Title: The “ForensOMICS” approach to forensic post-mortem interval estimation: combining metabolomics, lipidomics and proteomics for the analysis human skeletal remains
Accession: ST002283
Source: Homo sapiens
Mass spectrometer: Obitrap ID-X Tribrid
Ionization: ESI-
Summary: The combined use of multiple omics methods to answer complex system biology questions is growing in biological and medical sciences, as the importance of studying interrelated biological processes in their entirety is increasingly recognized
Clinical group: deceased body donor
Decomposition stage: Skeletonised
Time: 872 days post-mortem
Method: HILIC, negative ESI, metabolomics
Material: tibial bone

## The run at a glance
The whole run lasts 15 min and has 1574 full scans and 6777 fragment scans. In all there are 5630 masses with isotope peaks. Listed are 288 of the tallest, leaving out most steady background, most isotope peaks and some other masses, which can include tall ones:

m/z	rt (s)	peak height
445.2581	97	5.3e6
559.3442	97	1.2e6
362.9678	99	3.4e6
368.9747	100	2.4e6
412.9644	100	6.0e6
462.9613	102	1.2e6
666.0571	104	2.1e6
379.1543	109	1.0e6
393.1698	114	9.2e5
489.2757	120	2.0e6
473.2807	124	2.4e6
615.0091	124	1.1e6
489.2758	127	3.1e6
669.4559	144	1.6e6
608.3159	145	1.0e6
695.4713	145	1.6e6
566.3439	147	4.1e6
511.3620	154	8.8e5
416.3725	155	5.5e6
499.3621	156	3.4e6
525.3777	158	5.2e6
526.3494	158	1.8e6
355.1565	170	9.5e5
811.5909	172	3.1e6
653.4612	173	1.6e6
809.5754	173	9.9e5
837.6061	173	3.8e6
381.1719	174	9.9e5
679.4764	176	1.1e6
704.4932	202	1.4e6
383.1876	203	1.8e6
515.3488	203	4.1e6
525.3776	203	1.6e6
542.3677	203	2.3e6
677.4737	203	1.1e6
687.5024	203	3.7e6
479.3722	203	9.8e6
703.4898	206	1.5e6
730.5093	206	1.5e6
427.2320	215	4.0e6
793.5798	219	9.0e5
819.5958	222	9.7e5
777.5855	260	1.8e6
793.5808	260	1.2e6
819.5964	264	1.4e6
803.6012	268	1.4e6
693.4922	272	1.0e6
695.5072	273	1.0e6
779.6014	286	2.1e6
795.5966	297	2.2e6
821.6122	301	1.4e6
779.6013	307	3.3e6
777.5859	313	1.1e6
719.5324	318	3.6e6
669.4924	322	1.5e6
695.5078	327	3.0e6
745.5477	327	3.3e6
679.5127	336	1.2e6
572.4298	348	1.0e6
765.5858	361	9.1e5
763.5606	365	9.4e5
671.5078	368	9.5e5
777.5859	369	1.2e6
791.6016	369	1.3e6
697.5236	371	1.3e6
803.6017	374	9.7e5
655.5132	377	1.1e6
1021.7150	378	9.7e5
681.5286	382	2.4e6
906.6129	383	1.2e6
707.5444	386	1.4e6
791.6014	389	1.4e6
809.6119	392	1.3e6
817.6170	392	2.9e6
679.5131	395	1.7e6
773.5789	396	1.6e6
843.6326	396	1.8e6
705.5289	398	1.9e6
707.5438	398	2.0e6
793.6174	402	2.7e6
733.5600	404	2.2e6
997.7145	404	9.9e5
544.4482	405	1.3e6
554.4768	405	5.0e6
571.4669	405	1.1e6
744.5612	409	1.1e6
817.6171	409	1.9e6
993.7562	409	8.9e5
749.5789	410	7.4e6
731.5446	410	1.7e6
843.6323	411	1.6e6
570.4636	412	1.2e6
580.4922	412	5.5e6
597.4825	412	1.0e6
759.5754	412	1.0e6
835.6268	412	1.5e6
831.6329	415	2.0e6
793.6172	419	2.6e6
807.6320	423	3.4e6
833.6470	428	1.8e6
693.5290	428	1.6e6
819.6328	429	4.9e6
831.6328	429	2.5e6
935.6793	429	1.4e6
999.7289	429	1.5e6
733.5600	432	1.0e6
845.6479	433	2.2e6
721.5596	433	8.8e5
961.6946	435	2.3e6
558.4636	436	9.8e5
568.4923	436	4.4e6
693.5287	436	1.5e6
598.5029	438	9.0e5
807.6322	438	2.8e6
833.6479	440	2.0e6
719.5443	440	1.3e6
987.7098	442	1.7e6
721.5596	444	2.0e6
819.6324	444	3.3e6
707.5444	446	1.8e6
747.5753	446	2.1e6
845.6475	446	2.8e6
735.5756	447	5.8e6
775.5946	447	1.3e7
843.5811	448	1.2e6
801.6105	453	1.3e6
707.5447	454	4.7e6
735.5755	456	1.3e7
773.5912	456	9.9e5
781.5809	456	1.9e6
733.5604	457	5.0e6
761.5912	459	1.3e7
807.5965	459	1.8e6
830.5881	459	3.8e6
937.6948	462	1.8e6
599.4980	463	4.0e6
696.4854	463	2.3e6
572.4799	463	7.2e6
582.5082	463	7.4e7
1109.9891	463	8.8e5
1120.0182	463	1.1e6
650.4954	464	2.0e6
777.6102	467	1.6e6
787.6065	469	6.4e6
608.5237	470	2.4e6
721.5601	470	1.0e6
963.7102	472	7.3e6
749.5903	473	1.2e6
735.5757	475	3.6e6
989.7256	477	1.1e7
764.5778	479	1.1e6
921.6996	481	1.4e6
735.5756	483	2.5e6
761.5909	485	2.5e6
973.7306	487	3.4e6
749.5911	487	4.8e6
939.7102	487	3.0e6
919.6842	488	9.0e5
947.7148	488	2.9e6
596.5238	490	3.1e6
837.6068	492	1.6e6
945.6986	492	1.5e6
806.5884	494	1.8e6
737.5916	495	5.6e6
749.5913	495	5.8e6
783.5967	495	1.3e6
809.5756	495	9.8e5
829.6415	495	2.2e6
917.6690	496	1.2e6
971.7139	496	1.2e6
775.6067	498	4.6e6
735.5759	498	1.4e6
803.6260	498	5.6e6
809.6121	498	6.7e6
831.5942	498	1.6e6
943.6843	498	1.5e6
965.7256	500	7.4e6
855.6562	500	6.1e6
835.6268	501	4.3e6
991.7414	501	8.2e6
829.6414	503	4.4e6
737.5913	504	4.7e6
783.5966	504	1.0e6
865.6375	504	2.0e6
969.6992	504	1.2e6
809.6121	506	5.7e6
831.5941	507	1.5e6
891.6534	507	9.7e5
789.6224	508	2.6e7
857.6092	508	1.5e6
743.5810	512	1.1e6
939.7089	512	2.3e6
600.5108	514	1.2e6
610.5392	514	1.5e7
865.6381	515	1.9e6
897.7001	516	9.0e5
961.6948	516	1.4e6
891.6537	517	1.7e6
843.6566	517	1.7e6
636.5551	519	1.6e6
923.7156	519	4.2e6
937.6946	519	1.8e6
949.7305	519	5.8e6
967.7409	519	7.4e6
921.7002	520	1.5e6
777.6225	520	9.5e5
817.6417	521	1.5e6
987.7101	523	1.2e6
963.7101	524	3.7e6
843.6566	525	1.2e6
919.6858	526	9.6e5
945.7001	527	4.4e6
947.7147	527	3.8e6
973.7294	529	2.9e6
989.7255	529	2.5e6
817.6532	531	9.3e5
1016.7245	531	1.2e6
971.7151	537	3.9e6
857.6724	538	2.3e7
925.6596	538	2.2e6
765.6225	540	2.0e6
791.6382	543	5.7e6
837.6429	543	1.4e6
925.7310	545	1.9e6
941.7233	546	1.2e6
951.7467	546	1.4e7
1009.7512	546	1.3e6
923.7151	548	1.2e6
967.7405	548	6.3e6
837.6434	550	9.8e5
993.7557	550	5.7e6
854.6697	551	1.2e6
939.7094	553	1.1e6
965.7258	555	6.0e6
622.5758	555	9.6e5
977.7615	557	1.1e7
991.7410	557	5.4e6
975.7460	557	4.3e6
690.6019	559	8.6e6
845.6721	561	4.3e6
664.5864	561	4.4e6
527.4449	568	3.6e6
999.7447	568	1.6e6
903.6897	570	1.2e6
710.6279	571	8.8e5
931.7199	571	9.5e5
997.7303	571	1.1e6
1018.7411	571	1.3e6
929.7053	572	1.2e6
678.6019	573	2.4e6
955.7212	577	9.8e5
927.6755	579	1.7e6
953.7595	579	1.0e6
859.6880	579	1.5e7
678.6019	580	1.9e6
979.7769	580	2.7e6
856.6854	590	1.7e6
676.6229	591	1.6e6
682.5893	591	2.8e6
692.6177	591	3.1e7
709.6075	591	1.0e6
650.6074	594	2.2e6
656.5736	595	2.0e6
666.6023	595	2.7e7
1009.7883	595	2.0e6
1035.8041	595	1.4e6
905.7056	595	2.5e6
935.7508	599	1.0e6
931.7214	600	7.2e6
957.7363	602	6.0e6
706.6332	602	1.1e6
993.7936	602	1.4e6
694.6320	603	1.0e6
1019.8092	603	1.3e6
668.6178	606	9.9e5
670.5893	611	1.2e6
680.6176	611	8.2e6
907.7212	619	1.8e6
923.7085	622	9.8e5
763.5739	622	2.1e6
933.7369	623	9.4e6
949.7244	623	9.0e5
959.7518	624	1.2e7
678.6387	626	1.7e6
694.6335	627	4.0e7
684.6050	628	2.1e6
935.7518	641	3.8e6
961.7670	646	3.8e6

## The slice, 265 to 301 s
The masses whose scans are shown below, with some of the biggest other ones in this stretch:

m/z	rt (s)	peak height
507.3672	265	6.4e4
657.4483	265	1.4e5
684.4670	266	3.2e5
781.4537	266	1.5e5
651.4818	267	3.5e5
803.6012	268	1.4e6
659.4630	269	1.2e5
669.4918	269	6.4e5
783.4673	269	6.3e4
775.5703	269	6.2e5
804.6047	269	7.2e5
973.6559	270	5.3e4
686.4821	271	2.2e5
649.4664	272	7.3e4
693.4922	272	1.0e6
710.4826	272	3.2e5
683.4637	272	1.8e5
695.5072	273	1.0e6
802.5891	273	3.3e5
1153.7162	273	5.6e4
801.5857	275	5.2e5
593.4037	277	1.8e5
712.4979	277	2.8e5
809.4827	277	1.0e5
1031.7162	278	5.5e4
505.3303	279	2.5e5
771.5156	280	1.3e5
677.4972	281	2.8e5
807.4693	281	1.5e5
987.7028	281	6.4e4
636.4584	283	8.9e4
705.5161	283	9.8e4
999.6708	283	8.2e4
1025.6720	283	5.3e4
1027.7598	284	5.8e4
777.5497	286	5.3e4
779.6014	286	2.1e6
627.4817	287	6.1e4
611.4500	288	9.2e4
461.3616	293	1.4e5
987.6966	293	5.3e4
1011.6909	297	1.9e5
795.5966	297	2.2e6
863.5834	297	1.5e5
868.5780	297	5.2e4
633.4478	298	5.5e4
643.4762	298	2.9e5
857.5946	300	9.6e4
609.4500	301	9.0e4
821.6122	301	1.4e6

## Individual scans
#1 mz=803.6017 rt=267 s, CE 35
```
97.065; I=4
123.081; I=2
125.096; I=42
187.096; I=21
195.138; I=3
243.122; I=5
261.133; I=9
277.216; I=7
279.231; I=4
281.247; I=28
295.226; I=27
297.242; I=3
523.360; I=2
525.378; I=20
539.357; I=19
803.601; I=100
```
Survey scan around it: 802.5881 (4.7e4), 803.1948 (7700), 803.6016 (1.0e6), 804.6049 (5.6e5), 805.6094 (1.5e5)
Ion formula probably C48H83O9-.
Assigned peaks:
m/z 97.065 C6H9O-
m/z 125.096 C8H13O-
m/z 187.096 C9H15O4-
m/z 195.138 C12H19O2-
m/z 243.122 C12H19O5-
m/z 261.133 C12H21O6-
m/z 277.216 C18H29O2-
m/z 279.231 C18H31O2-
m/z 281.247 C18H33O2-
m/z 295.226 C18H31O3-
m/z 297.242 C18H33O3-
m/z 523.360 C30H51O7-
m/z 525.378 C30H53O7-
m/z 539.357 C30H51O8-
m/z 803.601 C48H83O9- (precursor)

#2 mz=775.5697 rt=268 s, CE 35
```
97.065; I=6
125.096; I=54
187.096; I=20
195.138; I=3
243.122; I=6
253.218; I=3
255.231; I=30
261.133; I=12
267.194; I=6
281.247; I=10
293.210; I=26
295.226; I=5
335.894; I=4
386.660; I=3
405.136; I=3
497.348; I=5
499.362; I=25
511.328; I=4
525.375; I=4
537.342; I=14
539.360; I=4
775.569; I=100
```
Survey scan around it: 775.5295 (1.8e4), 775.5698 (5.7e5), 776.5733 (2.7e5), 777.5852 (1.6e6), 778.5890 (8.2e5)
C46H79O9-; most likely C46H80O9 as [M-H]-. No structure assigned. Confidence 0.86.
Assigned peaks:
m/z 97.065 C6H9O-
m/z 125.096 C8H13O-
m/z 187.096 C9H15O4-
m/z 195.138 C12H19O2-
m/z 243.122 C12H19O5-
m/z 253.218 C16H29O2-
m/z 255.231 C16H31O2-
m/z 261.133 C12H21O6-
m/z 267.194 C16H27O3-
m/z 281.247 C18H33O2-
m/z 293.210 C18H29O3-
m/z 295.226 C18H31O3-
m/z 497.348 C28H49O7-
m/z 499.362 C28H51O7-
m/z 511.328 C28H47O8-
m/z 525.375 C30H53O7-
m/z 537.342 C30H49O8-
m/z 539.360 C30H51O8-
m/z 775.569 C46H79O9- (precursor)

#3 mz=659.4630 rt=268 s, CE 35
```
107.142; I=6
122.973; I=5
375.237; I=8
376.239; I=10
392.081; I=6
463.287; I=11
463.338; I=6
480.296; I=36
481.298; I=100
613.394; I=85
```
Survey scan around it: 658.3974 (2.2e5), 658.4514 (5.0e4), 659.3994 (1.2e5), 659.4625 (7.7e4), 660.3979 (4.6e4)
Ion formula probably C36H68O8P-. Another ion of the same compound would help confirm this. Some main peaks are unassigned, so the spectrum may be mixed. The spectrum may be mixed.

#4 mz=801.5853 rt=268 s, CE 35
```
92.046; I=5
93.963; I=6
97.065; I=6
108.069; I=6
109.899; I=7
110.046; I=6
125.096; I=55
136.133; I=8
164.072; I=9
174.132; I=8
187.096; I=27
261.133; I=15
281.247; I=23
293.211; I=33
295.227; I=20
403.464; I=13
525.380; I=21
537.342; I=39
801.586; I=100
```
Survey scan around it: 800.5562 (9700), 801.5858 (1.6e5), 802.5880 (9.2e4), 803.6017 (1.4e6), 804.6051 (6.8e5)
Ion formula probably C48H81O9-.
Assigned peaks:
m/z 97.065 C6H9O-
m/z 125.096 C8H13O-
m/z 187.096 C9H15O4-
m/z 261.133 C12H21O6-
m/z 281.247 C18H33O2-
m/z 293.211 C18H29O3-
m/z 295.227 C18H31O3-
m/z 525.380 C30H53O7-
m/z 537.342 C30H49O8-
m/z 801.586 C48H81O9- (precursor)

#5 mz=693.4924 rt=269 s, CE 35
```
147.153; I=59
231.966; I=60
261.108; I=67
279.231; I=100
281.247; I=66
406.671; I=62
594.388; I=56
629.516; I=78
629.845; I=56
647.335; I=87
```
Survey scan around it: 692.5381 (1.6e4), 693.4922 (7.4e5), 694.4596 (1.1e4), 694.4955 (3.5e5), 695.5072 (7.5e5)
Ion formula probably C38H68F3O7-. Another ion of the same compound would help confirm this.

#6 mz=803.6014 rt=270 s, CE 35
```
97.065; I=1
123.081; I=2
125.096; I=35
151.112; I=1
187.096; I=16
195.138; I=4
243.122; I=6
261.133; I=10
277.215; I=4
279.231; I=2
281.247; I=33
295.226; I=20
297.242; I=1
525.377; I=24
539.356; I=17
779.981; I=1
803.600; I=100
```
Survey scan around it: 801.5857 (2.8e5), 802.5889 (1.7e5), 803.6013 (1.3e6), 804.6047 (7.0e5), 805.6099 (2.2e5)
Ion formula probably C48H83O9-.
Assigned peaks:
m/z 123.081 C8H11O-
m/z 125.096 C8H13O-
m/z 187.096 C9H15O4-
m/z 195.138 C12H19O2-
m/z 243.122 C12H19O5-
m/z 261.133 C12H21O6-
m/z 277.215 C18H29O2-
m/z 279.231 C18H31O2-
m/z 281.247 C18H33O2-
m/z 295.226 C18H31O3-
m/z 525.377 C30H53O7-
m/z 539.356 C30H51O8-
m/z 803.600 C48H83O9- (precursor)

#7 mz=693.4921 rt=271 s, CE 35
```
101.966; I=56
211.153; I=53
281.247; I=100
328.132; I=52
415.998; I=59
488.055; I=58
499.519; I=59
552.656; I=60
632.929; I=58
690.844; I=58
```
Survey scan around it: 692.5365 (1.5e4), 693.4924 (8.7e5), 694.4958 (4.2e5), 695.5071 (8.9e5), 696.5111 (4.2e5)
Ion formula probably C38H68F3O7-. Another ion of the same compound would help confirm this. Some main peaks are unassigned, so the spectrum may be mixed.

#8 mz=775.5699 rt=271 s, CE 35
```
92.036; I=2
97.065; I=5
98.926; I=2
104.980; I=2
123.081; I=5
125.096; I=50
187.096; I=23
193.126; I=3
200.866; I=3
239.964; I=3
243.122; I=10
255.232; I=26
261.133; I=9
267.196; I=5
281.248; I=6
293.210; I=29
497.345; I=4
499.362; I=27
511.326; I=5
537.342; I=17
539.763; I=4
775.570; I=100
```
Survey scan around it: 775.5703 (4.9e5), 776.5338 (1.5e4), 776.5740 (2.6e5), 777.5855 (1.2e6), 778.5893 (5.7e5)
C46H79O9-; most likely C46H80O9 as [M-H]-. No structure assigned. Confidence 0.87.
Assigned peaks:
m/z 97.065 C6H9O-
m/z 123.081 C8H11O-
m/z 125.096 C8H13O-
m/z 187.096 C9H15O4-
m/z 243.122 C12H19O5-
m/z 255.232 C16H31O2-
m/z 261.133 C12H21O6-
m/z 267.196 C16H27O3-
m/z 281.248 C18H33O2-
m/z 293.210 C18H29O3-
m/z 497.345 C28H49O7-
m/z 499.362 C28H51O7-
m/z 511.326 C28H47O8-
m/z 537.342 C30H49O8-
m/z 775.570 C46H79O9- (precursor)

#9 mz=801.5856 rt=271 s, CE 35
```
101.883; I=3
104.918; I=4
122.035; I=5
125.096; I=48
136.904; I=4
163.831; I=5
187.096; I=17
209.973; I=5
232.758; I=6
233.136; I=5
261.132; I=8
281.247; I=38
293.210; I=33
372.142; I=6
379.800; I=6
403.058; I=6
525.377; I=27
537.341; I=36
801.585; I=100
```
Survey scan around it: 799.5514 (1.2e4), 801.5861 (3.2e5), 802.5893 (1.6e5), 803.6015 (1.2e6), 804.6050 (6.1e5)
Ion formula probably C48H81O9-.
Assigned peaks:
m/z 125.096 C8H13O-
m/z 187.096 C9H15O4-
m/z 261.132 C12H21O6-
m/z 281.247 C18H33O2-
m/z 293.210 C18H29O3-
m/z 525.377 C30H53O7-
m/z 537.341 C30H49O8-
m/z 801.585 C48H81O9- (precursor)

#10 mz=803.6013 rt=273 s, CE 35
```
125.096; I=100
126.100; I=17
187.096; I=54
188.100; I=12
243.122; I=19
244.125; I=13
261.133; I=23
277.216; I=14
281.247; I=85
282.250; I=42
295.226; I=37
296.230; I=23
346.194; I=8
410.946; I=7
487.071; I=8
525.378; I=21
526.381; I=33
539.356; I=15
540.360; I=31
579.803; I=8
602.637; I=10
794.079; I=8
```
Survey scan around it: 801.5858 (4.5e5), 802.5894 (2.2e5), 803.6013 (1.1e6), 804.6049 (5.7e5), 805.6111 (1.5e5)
Ion formula probably C48H83O9-.
Assigned peaks:
m/z 125.096 C8H13O-
m/z 187.096 C9H15O4-
m/z 243.122 C12H19O5-
m/z 261.133 C12H21O6-
m/z 277.216 C18H29O2-
m/z 281.247 C18H33O2-
m/z 295.226 C18H31O3-
m/z 525.378 C30H53O7-
m/z 539.356 C30H51O8-

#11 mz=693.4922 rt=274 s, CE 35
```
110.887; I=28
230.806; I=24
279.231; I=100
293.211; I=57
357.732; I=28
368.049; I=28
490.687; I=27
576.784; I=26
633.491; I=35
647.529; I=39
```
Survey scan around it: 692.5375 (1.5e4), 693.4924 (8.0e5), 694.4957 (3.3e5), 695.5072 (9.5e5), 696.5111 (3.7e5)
Ion formula probably C38H68F3O7-. Another ion of the same compound would help confirm this.

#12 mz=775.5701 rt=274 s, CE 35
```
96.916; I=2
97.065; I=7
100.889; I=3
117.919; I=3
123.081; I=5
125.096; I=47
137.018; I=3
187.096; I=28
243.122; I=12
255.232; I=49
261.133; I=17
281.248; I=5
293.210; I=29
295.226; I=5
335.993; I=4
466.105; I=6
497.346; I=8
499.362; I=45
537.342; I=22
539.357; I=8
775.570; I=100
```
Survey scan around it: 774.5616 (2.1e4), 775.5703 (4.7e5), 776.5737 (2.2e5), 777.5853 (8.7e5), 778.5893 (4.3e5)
C46H79O9-; most likely C46H80O9 as [M-H]-. No structure assigned. Confidence 0.87.
Assigned peaks:
m/z 97.065 C6H9O-
m/z 123.081 C8H11O-
m/z 125.096 C8H13O-
m/z 187.096 C9H15O4-
m/z 243.122 C12H19O5-
m/z 255.232 C16H31O2-
m/z 261.133 C12H21O6-
m/z 281.248 C18H33O2-
m/z 293.210 C18H29O3-
m/z 295.226 C18H31O3-
m/z 497.346 C28H49O7-
m/z 499.362 C28H51O7-
m/z 537.342 C30H49O8-
m/z 539.357 C30H51O8-
m/z 775.570 C46H79O9- (precursor)

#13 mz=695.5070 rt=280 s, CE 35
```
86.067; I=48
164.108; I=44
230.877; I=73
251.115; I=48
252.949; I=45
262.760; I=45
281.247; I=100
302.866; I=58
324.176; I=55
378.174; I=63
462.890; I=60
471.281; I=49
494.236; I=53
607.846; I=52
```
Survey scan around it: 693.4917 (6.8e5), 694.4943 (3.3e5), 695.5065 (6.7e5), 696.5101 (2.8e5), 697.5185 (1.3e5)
Ion formula C38H70F3O7-; adduct and structure open. Another ion of the same compound would help confirm this. Some main peaks are unassigned, so the spectrum may be mixed.

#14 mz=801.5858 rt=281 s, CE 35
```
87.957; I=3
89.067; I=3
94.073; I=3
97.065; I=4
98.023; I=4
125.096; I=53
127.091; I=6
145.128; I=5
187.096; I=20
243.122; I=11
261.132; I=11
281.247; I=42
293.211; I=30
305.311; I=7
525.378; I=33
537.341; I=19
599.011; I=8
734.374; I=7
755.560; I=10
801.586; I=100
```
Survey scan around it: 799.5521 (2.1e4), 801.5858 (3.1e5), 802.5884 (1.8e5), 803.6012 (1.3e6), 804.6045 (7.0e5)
C46H82NaO9-; most likely C46H84O9 as [M+Na-2H]-. No structure assigned. Another ion of the same compound would help confirm this. Confidence 0.91.
Assigned peaks:
m/z 97.065 C6H9O-
m/z 125.096 C8H13O-
m/z 801.586 C46H82NaO9- (precursor)

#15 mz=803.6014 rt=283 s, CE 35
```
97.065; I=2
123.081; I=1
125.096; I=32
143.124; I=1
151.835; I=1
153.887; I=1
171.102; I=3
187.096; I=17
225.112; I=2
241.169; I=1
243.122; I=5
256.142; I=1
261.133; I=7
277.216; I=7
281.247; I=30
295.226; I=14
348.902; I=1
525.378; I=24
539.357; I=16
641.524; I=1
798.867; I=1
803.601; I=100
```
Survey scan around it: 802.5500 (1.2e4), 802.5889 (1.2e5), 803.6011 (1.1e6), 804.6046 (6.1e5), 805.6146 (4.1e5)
Ion formula probably C48H83O9-.
Assigned peaks:
m/z 97.065 C6H9O-
m/z 125.096 C8H13O-
m/z 171.102 C9H15O3-
m/z 187.096 C9H15O4-
m/z 225.112 C12H17O4-
m/z 243.122 C12H19O5-
m/z 261.133 C12H21O6-
m/z 277.216 C18H29O2-
m/z 281.247 C18H33O2-
m/z 295.226 C18H31O3-
m/z 525.378 C30H53O7-
m/z 539.357 C30H51O8-
m/z 803.601 C48H83O9- (precursor)

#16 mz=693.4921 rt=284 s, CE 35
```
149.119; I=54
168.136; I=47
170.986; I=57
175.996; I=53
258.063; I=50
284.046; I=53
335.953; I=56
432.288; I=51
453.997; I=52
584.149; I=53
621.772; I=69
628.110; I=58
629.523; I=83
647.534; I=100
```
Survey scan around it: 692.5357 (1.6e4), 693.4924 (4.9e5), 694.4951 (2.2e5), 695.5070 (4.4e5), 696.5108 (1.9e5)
Ion formula probably C38H68F3O7-. Another ion of the same compound would help confirm this. Some main peaks are unassigned, so the spectrum may be mixed.

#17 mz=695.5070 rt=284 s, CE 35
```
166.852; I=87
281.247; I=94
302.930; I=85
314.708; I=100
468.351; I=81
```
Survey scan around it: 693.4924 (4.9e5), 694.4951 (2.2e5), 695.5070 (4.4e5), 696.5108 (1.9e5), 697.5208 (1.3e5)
Reads as inorganic or metal-containing ion. Confidence 0.65.

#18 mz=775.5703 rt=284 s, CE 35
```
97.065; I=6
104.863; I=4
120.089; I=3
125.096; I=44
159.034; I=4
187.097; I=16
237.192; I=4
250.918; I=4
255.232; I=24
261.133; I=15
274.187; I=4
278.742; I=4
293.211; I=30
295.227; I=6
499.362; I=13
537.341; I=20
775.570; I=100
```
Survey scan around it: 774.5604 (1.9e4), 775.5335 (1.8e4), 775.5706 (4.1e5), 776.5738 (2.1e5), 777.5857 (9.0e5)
C46H79O9-; most likely C46H80O9 as [M-H]-. No structure assigned. Confidence 0.86.
Assigned peaks:
m/z 97.065 C6H9O-
m/z 125.096 C8H13O-
m/z 187.097 C9H15O4-
m/z 255.232 C16H31O2-
m/z 261.133 C12H21O6-
m/z 293.211 C18H29O3-
m/z 295.227 C18H31O3-
m/z 499.362 C28H51O7-
m/z 537.341 C30H49O8-
m/z 775.570 C46H79O9- (precursor)

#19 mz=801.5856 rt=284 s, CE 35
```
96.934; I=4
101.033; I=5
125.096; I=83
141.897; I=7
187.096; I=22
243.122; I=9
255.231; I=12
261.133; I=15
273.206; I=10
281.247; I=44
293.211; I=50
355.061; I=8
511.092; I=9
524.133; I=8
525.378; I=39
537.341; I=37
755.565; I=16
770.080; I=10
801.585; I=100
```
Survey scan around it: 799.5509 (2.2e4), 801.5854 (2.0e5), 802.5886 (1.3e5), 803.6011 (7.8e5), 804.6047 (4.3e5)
Ion formula probably C48H81O9-.
Assigned peaks:
m/z 125.096 C8H13O-
m/z 187.096 C9H15O4-
m/z 243.122 C12H19O5-
m/z 255.231 C16H31O2-
m/z 261.133 C12H21O6-
m/z 273.206 C15H29O4-
m/z 281.247 C18H33O2-
m/z 293.211 C18H29O3-
m/z 525.378 C30H53O7-
m/z 537.341 C30H49O8-
m/z 801.585 C48H81O9- (precursor)

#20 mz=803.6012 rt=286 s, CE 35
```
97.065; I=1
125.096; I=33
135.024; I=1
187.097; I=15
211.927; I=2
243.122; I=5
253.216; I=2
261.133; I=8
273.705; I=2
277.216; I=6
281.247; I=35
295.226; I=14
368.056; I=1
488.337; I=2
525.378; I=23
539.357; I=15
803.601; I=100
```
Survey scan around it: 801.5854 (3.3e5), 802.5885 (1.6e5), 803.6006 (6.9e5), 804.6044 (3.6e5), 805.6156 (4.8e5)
Ion formula probably C48H83O9-.
Assigned peaks:
m/z 97.065 C6H9O-
m/z 125.096 C8H13O-
m/z 187.097 C9H15O4-
m/z 243.122 C12H19O5-
m/z 253.216 C16H29O2-
m/z 261.133 C12H21O6-
m/z 277.216 C18H29O2-
m/z 281.247 C18H33O2-
m/z 295.226 C18H31O3-
m/z 525.378 C30H53O7-
m/z 539.357 C30H51O8-
m/z 803.601 C48H83O9- (precursor)

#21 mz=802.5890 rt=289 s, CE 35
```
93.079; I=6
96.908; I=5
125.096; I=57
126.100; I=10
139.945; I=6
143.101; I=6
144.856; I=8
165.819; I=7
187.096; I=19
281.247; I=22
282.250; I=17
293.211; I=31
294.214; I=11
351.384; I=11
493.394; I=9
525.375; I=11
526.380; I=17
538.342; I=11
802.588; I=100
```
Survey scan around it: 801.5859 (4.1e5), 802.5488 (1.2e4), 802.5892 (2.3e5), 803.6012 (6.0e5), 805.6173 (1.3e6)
Ion formula probably C48H81O9-.

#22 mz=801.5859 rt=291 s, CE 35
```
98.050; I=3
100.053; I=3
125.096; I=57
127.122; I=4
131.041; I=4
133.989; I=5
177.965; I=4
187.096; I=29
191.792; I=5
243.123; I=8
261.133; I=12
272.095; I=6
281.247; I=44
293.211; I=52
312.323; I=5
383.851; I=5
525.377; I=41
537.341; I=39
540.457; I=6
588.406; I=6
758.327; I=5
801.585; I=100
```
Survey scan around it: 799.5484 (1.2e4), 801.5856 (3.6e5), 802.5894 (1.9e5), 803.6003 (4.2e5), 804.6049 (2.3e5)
Ion formula probably C48H81O9-.
Assigned peaks:
m/z 125.096 C8H13O-
m/z 187.096 C9H15O4-
m/z 243.123 C12H19O5-
m/z 261.133 C12H21O6-
m/z 281.247 C18H33O2-
m/z 293.211 C18H29O3-
m/z 525.377 C30H53O7-
m/z 537.341 C30H49O8-
m/z 801.585 C48H81O9- (precursor)

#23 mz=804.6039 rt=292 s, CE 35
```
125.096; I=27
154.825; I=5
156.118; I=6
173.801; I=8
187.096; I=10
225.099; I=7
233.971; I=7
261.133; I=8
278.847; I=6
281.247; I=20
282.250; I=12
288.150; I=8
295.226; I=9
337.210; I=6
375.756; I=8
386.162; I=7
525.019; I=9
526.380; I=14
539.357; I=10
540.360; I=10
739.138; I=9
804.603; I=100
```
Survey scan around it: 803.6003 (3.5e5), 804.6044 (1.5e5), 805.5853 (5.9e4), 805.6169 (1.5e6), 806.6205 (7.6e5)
Ion formula C48H83O9-; adduct and structure open. What was isolated is the M+1 isotope of that ion.

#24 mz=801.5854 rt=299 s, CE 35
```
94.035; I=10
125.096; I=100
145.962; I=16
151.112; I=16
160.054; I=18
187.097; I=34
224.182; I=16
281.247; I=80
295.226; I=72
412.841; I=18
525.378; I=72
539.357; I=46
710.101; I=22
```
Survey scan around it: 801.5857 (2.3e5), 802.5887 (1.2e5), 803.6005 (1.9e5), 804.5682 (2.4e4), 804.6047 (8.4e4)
C46H82NaO9-; most likely C46H84O9 as [M+Na-2H]-. No structure assigned. Another ion of the same compound would help confirm this. Confidence 0.90.
Assigned peaks:
m/z 125.096 C8H13O-
m/z 151.112 C10H15O-
m/z 187.097 C9H15O4-

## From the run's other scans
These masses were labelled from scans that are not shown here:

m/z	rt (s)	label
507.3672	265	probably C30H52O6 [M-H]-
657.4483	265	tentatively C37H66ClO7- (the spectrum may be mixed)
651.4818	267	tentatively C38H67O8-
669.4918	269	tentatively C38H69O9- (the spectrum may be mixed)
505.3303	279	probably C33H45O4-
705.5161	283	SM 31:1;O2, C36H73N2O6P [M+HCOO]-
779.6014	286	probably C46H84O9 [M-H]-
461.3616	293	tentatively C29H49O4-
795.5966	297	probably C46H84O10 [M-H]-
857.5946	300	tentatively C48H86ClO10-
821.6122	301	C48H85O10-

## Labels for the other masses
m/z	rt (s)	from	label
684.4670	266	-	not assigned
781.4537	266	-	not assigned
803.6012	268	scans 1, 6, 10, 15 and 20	tentatively C48H83O9-
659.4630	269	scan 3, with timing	tentatively C36H68O8P- (the spectrum may be mixed), though it may just be [M+Cl]- of the molecule that gives 669.4918 (tentatively C37H68O7)
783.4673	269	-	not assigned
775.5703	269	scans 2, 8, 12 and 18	probably C46H80O9 [M-H]-
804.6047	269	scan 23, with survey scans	probably an isotope peak of 803.6012
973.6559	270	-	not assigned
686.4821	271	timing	probably [M+NO3]- of the molecule that gives 669.4918 (tentatively C37H68O7)
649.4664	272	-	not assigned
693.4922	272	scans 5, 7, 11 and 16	tentatively C38H68F3O7-, which with 683.4637 and 710.4826 fits [M+HCOO]- of C37H67F3O5
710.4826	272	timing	probably [M+NO3]- of the molecule that gives 693.4922 (tentatively C37H67F3O5)
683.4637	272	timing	probably [M+Cl]- of the molecule that gives 693.4922 (tentatively C37H67F3O5)
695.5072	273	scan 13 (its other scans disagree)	probably C38H70F3O7- (the spectrum may be mixed)
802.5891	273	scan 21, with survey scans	probably an isotope peak of 801.5857
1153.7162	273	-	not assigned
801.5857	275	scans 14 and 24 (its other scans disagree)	probably C46H84O9 [M+Na-2H]-
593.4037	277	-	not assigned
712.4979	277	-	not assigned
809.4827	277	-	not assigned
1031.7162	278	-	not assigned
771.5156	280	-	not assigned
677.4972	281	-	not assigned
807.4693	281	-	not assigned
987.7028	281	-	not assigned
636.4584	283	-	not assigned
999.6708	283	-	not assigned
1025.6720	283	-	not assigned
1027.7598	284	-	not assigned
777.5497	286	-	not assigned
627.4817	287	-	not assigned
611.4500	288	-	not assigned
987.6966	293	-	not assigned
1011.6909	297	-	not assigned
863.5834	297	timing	probably [M-H+HCOONa]- of the molecule that gives 795.5966 (C46H84O10)
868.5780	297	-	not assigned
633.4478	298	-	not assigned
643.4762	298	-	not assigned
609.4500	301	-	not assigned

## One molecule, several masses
- At 269 s, 2 masses probably come from one molecule, C37H68O7: 669.4918 [M+HCOO]- and 686.4821 [M+NO3]-.
- At 272 s, 3 masses probably come from one molecule, C37H67F3O5: 693.4922 [M+HCOO]-, 683.4637 [M+Cl]- and 710.4826 [M+NO3]-.
- At 297 s, 2 masses probably come from one molecule, C46H84O10: 795.5966 [M-H]- and 863.5834 [M-H+HCOONa]-.